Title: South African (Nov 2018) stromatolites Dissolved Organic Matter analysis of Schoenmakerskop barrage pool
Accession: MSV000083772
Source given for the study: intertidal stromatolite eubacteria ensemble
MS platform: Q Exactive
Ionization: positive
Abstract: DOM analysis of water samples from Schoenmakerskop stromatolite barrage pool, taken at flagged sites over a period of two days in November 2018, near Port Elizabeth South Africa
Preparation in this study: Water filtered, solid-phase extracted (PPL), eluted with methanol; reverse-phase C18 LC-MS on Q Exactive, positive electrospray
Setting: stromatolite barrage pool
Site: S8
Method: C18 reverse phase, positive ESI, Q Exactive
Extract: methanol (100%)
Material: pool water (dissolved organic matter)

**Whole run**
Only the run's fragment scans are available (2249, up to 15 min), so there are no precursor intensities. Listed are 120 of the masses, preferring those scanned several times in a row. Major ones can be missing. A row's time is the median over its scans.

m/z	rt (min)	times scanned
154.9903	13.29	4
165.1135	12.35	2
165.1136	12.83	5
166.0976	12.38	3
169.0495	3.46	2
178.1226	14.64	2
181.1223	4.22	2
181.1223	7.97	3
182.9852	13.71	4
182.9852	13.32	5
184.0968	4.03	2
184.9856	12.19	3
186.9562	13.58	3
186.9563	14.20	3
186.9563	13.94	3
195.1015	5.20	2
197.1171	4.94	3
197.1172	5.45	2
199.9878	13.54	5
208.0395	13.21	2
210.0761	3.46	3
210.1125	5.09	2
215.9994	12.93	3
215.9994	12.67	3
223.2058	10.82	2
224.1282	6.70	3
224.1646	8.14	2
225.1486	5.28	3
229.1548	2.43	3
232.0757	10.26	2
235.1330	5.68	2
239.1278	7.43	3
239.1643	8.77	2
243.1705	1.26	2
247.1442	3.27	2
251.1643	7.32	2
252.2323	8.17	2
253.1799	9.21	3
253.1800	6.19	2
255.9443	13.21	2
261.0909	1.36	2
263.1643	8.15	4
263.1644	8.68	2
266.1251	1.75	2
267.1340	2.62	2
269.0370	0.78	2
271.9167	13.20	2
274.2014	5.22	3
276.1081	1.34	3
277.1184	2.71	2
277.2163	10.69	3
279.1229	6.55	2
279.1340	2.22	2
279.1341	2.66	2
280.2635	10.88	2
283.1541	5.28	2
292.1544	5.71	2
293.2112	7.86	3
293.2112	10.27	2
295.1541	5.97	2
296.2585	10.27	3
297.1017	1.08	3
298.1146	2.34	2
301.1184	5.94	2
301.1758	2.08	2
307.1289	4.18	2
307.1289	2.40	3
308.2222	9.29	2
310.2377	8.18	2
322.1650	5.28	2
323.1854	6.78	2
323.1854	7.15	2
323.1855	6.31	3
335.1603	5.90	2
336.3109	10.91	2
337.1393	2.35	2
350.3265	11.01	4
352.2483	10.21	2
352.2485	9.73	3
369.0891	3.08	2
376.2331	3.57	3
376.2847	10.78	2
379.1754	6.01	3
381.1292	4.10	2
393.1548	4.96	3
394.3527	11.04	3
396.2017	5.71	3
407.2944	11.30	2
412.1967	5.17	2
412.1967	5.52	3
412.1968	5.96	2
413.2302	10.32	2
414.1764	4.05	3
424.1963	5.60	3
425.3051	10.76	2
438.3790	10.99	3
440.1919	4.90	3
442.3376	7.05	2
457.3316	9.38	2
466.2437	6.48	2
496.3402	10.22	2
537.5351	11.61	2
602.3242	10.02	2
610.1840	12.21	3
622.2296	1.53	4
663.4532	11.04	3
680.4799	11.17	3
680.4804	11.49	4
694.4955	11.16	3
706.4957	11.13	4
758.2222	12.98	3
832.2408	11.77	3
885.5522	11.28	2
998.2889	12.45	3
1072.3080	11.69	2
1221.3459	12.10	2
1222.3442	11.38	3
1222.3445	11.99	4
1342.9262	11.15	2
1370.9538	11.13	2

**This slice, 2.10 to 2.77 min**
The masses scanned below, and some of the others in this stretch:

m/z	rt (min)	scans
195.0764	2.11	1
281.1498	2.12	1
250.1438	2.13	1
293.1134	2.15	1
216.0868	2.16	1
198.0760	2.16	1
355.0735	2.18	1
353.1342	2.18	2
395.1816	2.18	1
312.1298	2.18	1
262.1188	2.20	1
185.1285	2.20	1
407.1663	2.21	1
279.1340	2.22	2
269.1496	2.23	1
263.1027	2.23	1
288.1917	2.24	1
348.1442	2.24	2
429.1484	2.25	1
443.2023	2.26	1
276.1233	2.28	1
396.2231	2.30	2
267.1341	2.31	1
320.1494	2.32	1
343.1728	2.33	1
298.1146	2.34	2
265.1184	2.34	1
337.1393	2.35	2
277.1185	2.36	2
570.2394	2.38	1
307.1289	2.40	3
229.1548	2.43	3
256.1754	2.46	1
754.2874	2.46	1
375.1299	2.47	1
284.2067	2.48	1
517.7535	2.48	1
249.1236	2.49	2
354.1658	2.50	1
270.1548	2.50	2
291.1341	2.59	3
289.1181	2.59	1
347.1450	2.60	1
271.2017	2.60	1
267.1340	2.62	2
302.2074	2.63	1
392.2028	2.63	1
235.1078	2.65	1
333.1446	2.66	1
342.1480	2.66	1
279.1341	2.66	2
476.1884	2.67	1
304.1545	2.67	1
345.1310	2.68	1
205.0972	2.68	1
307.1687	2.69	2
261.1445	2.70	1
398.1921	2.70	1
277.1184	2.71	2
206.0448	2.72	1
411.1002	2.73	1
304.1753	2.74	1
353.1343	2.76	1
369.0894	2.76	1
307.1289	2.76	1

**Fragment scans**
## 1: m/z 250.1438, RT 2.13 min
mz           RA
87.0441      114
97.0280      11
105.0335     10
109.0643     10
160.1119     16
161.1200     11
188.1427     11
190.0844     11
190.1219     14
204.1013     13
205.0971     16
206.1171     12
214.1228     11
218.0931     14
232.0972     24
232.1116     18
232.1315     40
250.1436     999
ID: Composition C14H20NO3+; not identified further. Estimated probability 0.97.
Annotated peaks: 87.0441 C4H7O2+; 97.0280 C5H5O2+; 105.0335 C7H5O+; 109.0643 C7H9O+; 160.1119 C11H14N+ loss of C3H6O3; 188.1427 C13H18N+ loss of CH2O3; 190.1219 C12H16NO+ loss of C2H4O2; 204.1013 C12H14NO2+ loss of C2H6O; 206.1171 C12H16NO2+ loss of C2H4O; 214.1228 C14H16NO+ loss of 2 H2O; 218.0931 C13H14O3+•; 250.1436 precursor

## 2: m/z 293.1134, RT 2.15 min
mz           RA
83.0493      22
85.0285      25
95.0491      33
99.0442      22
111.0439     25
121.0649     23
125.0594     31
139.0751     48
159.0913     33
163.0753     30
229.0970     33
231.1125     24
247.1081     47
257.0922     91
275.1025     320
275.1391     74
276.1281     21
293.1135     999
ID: Composition C14H17N2O5+; not identified further. Estimated probability 0.99.
Annotated peaks: 83.0493 C5H7O+; 85.0285 C4H5O2+; 95.0491 C6H7O+; 99.0442 C5H7O2+; 111.0439 C6H7O2+; 121.0649 C8H9O+; 125.0594 C7H9O2+; 139.0751 C8H11O2+; 159.0913 C10H11N2+; 163.0753 C10H11O2+; 229.0970 C13H13N2O2+ loss of CH2O2 + H2O; 231.1125 C13H15N2O2+ loss of CH2O3; 247.1081 C13H15N2O3+ loss of CH2O2; 257.0922 C14H13N2O3+ loss of 2 H2O; 275.1025 C14H15N2O4+ loss of H2O; 293.1135 precursor

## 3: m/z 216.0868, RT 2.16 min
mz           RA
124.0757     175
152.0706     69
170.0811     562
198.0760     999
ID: [M+H]+ of C9H13NO5; best candidate, uncertain: Succinyl-L-proline, O=C(O)CCC(=O)N1CCCC1C(=O)O. Estimated probability 0.57.
Annotated peaks: 124.0757 C7H10NO+ loss of C2H4O4; 152.0706 C8H10NO2+ loss of CH2O2 + H2O; 170.0811 C8H12NO3+ loss of CH2O2; 198.0760 C9H12NO4+ loss of H2O
Possible structures for C9H13NO5 [M+H]+ (probability): Succinyl-L-proline, O=C(O)CCC(=O)N1CCCC1C(=O)O: 57%; not listed: 43%

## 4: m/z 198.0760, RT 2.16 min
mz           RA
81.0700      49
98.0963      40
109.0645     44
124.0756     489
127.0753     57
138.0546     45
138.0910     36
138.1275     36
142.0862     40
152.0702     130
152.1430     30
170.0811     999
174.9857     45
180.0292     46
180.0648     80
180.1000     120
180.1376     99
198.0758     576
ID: Elutes with scan 3, and together they fit one molecule, C9H13NO5, as [M+H]+ there and [M+H-H2O]+ here. That would make the ion C9H12NO4+.
Annotated peaks: 81.0700 C6H9+; 109.0645 C7H9O+ loss of C2H3NO3; 124.0756 C7H10NO+ loss of C2H2O3; 127.0753 C7H11O2+ loss of C2HNO2; 138.0546 C7H8NO2+ loss of C2H4O2; 142.0862 C7H12NO2+ loss of C2O2; 152.0702 C8H10NO2+ loss of CH2O2; 170.0811 C8H12NO3+ loss of CO; 180.0648 C9H10NO3+ loss of H2O; 198.0758 precursor

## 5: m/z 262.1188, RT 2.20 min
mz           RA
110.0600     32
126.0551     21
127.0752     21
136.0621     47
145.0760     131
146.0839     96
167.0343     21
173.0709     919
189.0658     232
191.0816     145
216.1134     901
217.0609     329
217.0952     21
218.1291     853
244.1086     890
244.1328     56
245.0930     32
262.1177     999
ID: Ion C13H16N3O3+, likely [M+H]+ of C13H15N3O3; structure open. Estimated probability 0.80.
Annotated peaks: 145.0760 C9H9N2+; 146.0839 C9H10N2+•; 173.0709 C10H9N2O+ loss of C3H7NO2; 189.0658 C10H9N2O2+ loss of C3H7NO; 191.0816 C10H11N2O2+ loss of C3H5NO; 216.1134 C12H14N3O+ loss of CH2O2; 217.0609 C11H9N2O3+ loss of C2H7N; 218.1291 C12H16N3O+ loss of CO2; 244.1086 C13H14N3O2+ loss of H2O; 262.1177 precursor

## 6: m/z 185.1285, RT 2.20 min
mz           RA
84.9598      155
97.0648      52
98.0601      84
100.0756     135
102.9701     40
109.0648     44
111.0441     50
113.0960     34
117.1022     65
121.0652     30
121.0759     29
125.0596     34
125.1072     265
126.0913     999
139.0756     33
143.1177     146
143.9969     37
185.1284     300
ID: Best ion formula, uncertain: C9H17N2O2+. Estimated probability 0.81.
Annotated peaks: 97.0648 C6H9O+ loss of C3H8N2O; 98.0601 C5H8NO+ loss of C4H9NO; 100.0756 C5H10NO+ loss of C4H7NO; 109.0648 C7H9O+ loss of C2H8N2O; 111.0441 C6H7O2+ loss of C3H10N2; 117.1022 C5H13N2O+ loss of C4H4O; 125.1072 C7H13N2+ loss of C2H4O2; 126.0913 C7H12NO+ loss of C2H5NO; 143.1177 C7H15N2O+ loss of C2H2O; 185.1284 precursor

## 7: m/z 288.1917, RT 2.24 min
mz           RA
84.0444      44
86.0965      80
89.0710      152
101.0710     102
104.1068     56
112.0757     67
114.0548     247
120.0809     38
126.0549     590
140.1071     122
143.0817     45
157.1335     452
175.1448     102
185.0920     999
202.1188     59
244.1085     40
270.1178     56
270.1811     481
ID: Ion C13H26N3O4+, likely [M+H]+ of C13H25N3O4; structure open. Estimated probability 0.97.
Annotated peaks: 84.0444 C4H6NO+; 86.0965 C5H12N+; 89.0710 C3H9N2O+; 101.0710 C4H9N2O+; 104.1068 C5H14NO+; 112.0757 C6H10NO+; 114.0548 C5H8NO2+; 126.0549 C6H8NO2+; 140.1071 C8H14NO+; 143.0817 C6H11N2O2+; 157.1335 C8H17N2O+; 175.1448 C8H19N2O2+; 185.0920 C8H13N2O3+; 202.1188 C8H16N3O3+ loss of C5H10O; 270.1811 C13H24N3O3+ loss of H2O

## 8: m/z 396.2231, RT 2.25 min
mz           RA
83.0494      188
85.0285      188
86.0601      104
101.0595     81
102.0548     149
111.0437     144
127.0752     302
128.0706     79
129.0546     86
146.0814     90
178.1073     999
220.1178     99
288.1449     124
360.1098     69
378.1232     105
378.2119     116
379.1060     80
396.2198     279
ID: The ion is best explained as C17H34NO9+.
Annotated peaks: 83.0494 C5H7O+; 85.0285 C4H5O2+; 86.0601 C4H8NO+; 101.0595 C5H9O2+; 102.0548 C4H8NO2+; 111.0437 C6H7O2+; 127.0752 C7H11O2+; 128.0706 C6H10NO2+; 129.0546 C6H9O3+; 146.0814 C6H12NO3+; 178.1073 C7H16NO4+; 220.1178 C9H18NO5+; 378.2119 C17H32NO8+ loss of H2O; 396.2198 precursor

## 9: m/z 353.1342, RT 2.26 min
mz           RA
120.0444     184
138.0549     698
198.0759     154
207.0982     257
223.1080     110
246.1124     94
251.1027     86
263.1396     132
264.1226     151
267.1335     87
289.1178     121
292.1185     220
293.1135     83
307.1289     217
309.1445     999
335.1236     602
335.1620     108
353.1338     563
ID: Composition C16H21N2O7+; not identified further. Estimated probability 0.99.
Annotated peaks: 120.0444 C7H6NO+; 138.0549 C7H8NO2+; 198.0759 C9H12NO4+; 207.0982 C7H15N2O5+; 223.1080 C11H15N2O3+; 246.1124 C14H16NO3+; 251.1027 C12H15N2O4+; 263.1396 C14H19N2O3+ loss of C2H2O4; 264.1226 C14H18NO4+ loss of C2H3NO3; 267.1335 C13H19N2O4+ loss of C3H2O3; 289.1178 C15H17N2O4+ loss of CH2O2 + H2O; 292.1185 C15H18NO5+ loss of CH3NO2; 293.1135 C14H17N2O5+ loss of C2H4O2; 307.1289 C15H19N2O5+ loss of CH2O2; 309.1445 C15H21N2O5+ loss of CO2; 335.1236 C16H19N2O6+ loss of H2O; 353.1338 precursor

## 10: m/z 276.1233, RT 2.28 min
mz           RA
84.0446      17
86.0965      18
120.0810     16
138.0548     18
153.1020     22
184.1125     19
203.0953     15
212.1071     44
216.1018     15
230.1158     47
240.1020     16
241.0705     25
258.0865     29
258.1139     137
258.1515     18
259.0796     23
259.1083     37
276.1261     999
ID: Precursor loses 2 H2O to 240.1020, C2H4O2 to 216.1018, CH2O2 + H2O to 212.1071. Small ions: 153.1020 C8H13N2O+, 138.0548 C7H8NO2+, 120.0810 C8H10N+, 86.0965 C5H12N+, 84.0446 C4H6NO+.

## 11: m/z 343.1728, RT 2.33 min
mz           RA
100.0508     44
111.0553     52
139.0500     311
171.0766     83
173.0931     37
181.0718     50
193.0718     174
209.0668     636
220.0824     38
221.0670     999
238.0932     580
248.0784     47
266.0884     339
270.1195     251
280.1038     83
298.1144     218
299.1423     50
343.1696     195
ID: Precursor loses C2H7N to 298.1144. Small ions: 171.0766 C7H11N2O3+, 139.0500 C6H7N2O2+, 111.0553 C5H7N2O+.

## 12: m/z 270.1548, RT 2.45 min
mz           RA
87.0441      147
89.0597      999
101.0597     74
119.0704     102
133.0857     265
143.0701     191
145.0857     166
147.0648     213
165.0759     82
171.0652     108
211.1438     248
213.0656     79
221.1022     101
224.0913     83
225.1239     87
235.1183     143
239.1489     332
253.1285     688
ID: Ion C10H24NO7+, likely [M+NH4]+ of C10H20O7; structure open. Estimated probability 0.97.
Annotated peaks: 87.0441 C4H7O2+; 89.0597 C4H9O2+; 101.0597 C5H9O2+; 119.0704 C5H11O3+; 143.0701 C7H11O3+; 145.0857 C7H13O3+; 147.0648 C6H11O4+; 165.0759 C6H13O5+; 171.0652 C8H11O4+; 221.1022 C9H17O6+; 235.1183 C10H19O6+ loss of H2O + NH3; 253.1285 C10H21O7+ loss of NH3

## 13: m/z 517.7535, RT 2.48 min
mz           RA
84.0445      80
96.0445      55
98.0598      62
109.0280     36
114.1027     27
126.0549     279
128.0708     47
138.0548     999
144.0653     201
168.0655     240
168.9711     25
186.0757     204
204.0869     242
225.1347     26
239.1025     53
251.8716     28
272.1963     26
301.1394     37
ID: Small ions: 168.0655 C8H10NO3+, 144.0653 C6H10NO3+, 138.0548 C7H8NO2+, 126.0549 C6H8NO2+, 98.0598 C5H8NO+, 96.0445 C5H6NO+, 84.0445 C4H6NO+.

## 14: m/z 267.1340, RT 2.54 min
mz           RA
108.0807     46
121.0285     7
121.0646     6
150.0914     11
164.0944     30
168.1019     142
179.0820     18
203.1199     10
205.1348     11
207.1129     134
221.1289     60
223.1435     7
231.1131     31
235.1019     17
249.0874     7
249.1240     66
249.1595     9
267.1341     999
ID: Ion C13H19N2O4+, likely [M+H]+ of C13H18N2O4; structure open. Estimated probability 0.76.
Annotated peaks: 108.0807 C7H10N+; 121.0285 C7H5O2+; 121.0646 C8H9O+; 150.0914 C9H12NO+; 164.0944 C9H12N2O+•; 168.1019 C9H14NO2+ loss of C4H5NO2; 179.0820 C9H11N2O2+ loss of C4H8O2; 207.1129 C11H15N2O2+ loss of C2H4O2; 221.1289 C12H17N2O2+ loss of CH2O2; 223.1435 C12H19N2O2+ loss of CO2; 231.1131 C13H15N2O2+ loss of 2 H2O; 249.1240 C13H17N2O3+ loss of H2O; 267.1341 precursor

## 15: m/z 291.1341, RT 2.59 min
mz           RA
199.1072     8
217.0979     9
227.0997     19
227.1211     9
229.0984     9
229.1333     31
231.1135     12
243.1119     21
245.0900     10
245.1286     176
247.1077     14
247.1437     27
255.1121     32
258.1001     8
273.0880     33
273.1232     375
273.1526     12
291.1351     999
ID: Composition C15H19N2O4+; not identified further. Estimated probability 0.98.
Annotated peaks: 229.1333 C14H17N2O+ loss of CH2O3; 243.1119 C14H15N2O2+ loss of CH4O2; 245.1286 C14H17N2O2+ loss of CH2O2; 247.1437 C14H19N2O2+ loss of CO2; 255.1121 C15H15N2O2+ loss of 2 H2O; 273.1232 C15H17N2O3+ loss of H2O; 291.1351 precursor

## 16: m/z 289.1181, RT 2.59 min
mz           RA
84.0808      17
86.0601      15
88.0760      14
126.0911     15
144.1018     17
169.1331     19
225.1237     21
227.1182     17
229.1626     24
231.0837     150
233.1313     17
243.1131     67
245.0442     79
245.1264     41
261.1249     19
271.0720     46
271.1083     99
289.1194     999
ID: Ion C15H17N2O4+, likely [M+H]+ of C15H16N2O4; structure open.

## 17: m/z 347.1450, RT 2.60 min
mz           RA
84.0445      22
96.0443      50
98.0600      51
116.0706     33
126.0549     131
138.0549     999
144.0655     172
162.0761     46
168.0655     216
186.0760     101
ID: Composition C14H23N2O8+; not identified further. Estimated probability 0.99. Likely class: Organooxygen compounds.
Annotated peaks: 96.0443 C5H6NO+; 98.0600 C5H8NO+; 126.0549 C6H8NO2+; 138.0549 C7H8NO2+; 144.0655 C6H10NO3+; 162.0761 C6H12NO4+; 168.0655 C8H10NO3+; 186.0760 C8H12NO4+

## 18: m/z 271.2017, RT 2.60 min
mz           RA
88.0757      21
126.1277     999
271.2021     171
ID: Best ion formula, uncertain: C14H27N2O3+. Estimated probability 0.57. Likely class: Carboxylic acids and derivatives.
Annotated peaks: 126.1277 C8H16N+; 271.2021 precursor

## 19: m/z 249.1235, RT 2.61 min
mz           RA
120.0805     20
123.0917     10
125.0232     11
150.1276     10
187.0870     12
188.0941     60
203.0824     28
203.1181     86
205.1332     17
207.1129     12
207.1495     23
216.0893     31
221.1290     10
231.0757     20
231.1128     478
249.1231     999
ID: Composition C13H17N2O3+; not identified further. Estimated probability 1.00.
Annotated peaks: 120.0805 C8H10N+; 188.0941 C11H12N2O+•; 203.0824 C11H11N2O2+ loss of C2H6O; 203.1181 C12H15N2O+ loss of CH2O2; 231.1128 C13H15N2O2+ loss of H2O; 249.1231 precursor

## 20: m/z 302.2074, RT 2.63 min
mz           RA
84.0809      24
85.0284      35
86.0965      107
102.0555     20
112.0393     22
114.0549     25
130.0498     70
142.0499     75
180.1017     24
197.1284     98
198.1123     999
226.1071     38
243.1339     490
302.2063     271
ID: Best ion formula, uncertain: C14H28N3O4+. Estimated probability 0.88.
Annotated peaks: 86.0965 C5H12N+; 130.0498 C5H8NO3+; 142.0499 C6H8NO3+; 197.1284 C10H17N2O2+; 198.1123 C10H16NO3+; 243.1339 C11H19N2O4+ loss of C3H9N; 302.2063 precursor

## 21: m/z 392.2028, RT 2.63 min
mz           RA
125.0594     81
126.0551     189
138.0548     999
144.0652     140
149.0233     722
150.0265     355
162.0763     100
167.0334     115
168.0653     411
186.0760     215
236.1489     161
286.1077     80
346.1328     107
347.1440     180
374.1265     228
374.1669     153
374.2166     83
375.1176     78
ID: Best ion formula, uncertain: C16H30N3O8+. Estimated probability 0.61.
Annotated peaks: 125.0594 C7H9O2+; 126.0551 C6H8NO2+; 138.0548 C7H8NO2+; 144.0652 C6H10NO3+; 149.0233 C8H5O3+; 162.0763 C6H12NO4+; 167.0334 C8H7O4+; 168.0653 C8H10NO3+; 186.0760 C8H12NO4+; 236.1489 C10H22NO5+; 347.1440 C14H23N2O8+ loss of C2H7N

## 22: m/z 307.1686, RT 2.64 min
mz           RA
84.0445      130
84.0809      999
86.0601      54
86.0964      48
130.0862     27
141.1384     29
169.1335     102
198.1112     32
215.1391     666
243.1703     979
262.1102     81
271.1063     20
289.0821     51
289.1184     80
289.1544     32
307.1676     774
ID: Level 4: C13H26N2O4S | [M+H]+.
Annotated peaks: 84.0445 C4H6NO+; 84.0809 C5H10N+; 86.0601 C4H8NO+; 86.0964 C5H12N+; 169.1335 C9H17N2O+; 215.1391 C10H19N2O3+ loss of C3H8OS; 243.1703 C12H23N2O3+ loss of CH4OS; 262.1102 C11H20NO4S+ loss of C2H7N; 307.1676 precursor

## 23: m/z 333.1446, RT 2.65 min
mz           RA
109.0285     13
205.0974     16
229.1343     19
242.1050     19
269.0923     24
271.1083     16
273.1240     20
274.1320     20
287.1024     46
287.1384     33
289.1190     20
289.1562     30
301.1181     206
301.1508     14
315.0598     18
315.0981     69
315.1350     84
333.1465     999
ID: Precursor loses H2O to 315.1350, CH4O to 301.1181, CH2O2 to 287.1384, C2H6O to 287.1024. Small ions: 109.0285 C6H5O2+.

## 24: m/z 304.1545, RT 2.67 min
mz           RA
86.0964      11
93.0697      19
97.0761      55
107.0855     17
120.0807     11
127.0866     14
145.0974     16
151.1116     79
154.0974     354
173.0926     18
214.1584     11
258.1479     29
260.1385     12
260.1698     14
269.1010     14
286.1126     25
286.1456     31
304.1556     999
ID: Small ions: 154.0974 C7H12N3O+, 151.1116 C10H15O+, 97.0761 C5H9N2+, 93.0697 C7H9+.

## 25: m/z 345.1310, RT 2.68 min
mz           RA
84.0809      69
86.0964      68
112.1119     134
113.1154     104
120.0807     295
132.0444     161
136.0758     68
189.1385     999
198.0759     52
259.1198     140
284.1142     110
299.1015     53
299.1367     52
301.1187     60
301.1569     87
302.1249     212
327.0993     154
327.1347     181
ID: Precursor loses HNCO to 302.1249. Small ions: 136.0758 C8H10NO+, 120.0807 C8H10N+, 112.1119 C7H14N+, 86.0964 C5H12N+, 84.0809 C5H10N+. Possible markers: 120.0807 (phenylalanine immonium).

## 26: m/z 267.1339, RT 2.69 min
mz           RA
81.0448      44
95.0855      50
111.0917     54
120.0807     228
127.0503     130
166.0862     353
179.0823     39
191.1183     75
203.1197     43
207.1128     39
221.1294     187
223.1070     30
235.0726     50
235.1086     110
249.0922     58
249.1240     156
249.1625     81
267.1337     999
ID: Ion C13H19N2O4+, likely [M+H]+ of C13H18N2O4; structure open. Estimated probability 0.84.
Annotated peaks: 81.0448 C4H5N2+; 95.0855 C7H11+; 111.0917 C6H11N2+; 120.0807 C8H10N+; 127.0503 C5H7N2O2+; 166.0862 C9H12NO2+; 179.0823 C9H11N2O2+ loss of C4H8O2; 191.1183 C11H15N2O+ loss of C2H4O3; 207.1128 C11H15N2O2+ loss of C2H4O2; 221.1294 C12H17N2O2+ loss of CH2O2; 223.1070 C11H15N2O3+ loss of C2H4O; 235.1086 C12H15N2O3+ loss of CH4O; 249.1240 C13H17N2O3+ loss of H2O; 267.1337 precursor
Possible structures for C13H18N2O4 [M+H]+ (probability): H-Thr-Phe-OH, CC(O)C(N)C(=O)NC(Cc1ccccc1)C(=O)O: 15%; not listed: 85%

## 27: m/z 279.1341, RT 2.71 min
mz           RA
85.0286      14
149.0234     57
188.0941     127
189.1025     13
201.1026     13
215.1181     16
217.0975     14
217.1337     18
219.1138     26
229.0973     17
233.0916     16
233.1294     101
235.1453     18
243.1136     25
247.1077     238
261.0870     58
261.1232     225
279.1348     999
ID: Ion C14H19N2O4+, likely [M+H]+ of C14H18N2O4; structure open. Estimated probability 0.74.
Annotated peaks: 85.0286 C4H5O2+; 149.0234 C8H5O3+; 188.0941 C11H12N2O+•; 189.1025 C11H13N2O+ loss of C3H6O3; 201.1026 C12H13N2O+ loss of C2H6O3; 215.1181 C13H15N2O+ loss of CH2O2 + H2O; 217.0975 C12H13N2O2+ loss of C2H6O2; 217.1337 C13H17N2O+ loss of CH2O3; 229.0973 C13H13N2O2+; 233.0916 C12H13N2O3+ loss of C2H6O; 243.1136 C14H15N2O2+ loss of 2 H2O; 247.1077 C13H15N2O3+ loss of CH4O; 261.1232 C14H17N2O3+ loss of H2O; 279.1348 precursor

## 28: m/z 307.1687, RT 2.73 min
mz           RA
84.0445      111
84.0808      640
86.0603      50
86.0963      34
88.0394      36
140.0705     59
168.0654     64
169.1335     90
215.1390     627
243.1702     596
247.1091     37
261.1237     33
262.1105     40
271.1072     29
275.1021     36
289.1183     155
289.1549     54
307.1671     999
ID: Level 4: C13H26N2O4S | [M+H]+.
Annotated peaks: 84.0445 C4H6NO+; 84.0808 C5H10N+; 86.0603 C4H8NO+; 86.0963 C5H12N+; 88.0394 C3H6NO2+; 140.0705 C7H10NO2+; 168.0654 C8H10NO3+; 169.1335 C9H17N2O+; 215.1390 C10H19N2O3+ loss of C3H8OS; 243.1702 C12H23N2O3+ loss of CH4OS; 262.1105 C11H20NO4S+ loss of C2H7N; 307.1671 precursor

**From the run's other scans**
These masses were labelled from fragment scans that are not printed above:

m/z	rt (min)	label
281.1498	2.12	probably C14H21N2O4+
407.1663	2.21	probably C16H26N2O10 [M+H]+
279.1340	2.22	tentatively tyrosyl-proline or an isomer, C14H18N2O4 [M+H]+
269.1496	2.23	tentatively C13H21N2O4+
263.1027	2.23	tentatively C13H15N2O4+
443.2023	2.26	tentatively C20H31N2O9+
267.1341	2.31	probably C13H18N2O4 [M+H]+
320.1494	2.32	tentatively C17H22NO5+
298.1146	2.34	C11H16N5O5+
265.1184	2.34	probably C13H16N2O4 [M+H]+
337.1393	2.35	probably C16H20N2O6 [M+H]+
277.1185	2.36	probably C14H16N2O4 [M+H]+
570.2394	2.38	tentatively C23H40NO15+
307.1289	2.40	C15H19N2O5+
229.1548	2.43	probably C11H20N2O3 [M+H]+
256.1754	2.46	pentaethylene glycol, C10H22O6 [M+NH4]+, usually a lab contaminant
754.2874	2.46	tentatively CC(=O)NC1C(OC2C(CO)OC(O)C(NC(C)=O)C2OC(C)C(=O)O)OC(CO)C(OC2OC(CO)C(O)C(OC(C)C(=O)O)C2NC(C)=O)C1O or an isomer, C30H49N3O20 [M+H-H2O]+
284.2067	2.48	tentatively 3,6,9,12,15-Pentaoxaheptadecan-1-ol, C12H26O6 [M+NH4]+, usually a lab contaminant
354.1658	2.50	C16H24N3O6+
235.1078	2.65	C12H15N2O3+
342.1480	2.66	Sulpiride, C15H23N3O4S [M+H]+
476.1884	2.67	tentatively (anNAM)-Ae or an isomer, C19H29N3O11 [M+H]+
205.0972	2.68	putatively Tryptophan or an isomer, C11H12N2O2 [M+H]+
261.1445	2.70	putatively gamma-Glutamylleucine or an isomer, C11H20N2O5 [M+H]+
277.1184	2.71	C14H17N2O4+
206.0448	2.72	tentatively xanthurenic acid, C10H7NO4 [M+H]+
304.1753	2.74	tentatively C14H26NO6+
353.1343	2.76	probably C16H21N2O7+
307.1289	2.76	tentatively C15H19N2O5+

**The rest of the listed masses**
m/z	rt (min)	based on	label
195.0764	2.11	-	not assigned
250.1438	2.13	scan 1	C14H20NO3+
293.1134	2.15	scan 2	C14H17N2O5+
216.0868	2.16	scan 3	tentatively Succinyl-L-proline, C9H13NO5 [M+H]+
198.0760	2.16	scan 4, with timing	probably [M+H-H2O]+ of the molecule that gives 216.0868 (tentatively Succinyl-L-proline)
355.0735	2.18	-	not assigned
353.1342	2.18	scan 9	C16H21N2O7+
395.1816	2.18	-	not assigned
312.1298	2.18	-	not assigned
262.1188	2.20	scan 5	probably C13H15N3O3 [M+H]+
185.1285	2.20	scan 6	tentatively C9H17N2O2+
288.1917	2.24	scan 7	probably C13H25N3O4 [M+H]+
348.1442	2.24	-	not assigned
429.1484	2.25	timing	probably [M+Na]+ of the molecule that gives 407.1663 (C16H26N2O10)
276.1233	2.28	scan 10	not assigned
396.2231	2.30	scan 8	C17H34NO9+
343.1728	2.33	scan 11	not assigned
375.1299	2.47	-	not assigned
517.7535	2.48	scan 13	not assigned
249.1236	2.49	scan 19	C13H17N2O3+
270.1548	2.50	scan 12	probably C10H20O7 [M+NH4]+
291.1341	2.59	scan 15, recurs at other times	C15H19N2O4+ (perhaps background, or a peak's tail)
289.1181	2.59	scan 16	probably C15H16N2O4 [M+H]+
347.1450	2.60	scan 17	C14H23N2O8+
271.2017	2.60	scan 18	tentatively C14H27N2O3+
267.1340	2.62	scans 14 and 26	probably C13H18N2O4 [M+H]+
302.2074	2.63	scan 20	tentatively C14H28N3O4+
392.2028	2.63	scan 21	tentatively C16H30N3O8+
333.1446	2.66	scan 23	not assigned
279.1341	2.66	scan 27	probably C14H18N2O4 [M+H]+
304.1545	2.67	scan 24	not assigned
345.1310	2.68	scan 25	not assigned
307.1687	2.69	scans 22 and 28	probably C13H26N2O4S [M+H]+
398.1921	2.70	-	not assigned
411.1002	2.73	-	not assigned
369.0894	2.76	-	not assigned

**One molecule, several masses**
- At 2.16 min, 2 masses probably come from one molecule, tentatively Succinyl-L-proline (C9H13NO5): 216.0868 [M+H]+ and 198.0760 [M+H-H2O]+.
- At 2.21 min, 2 masses probably come from one molecule, C16H26N2O10: 407.1663 [M+H]+ and 429.1484 [M+Na]+.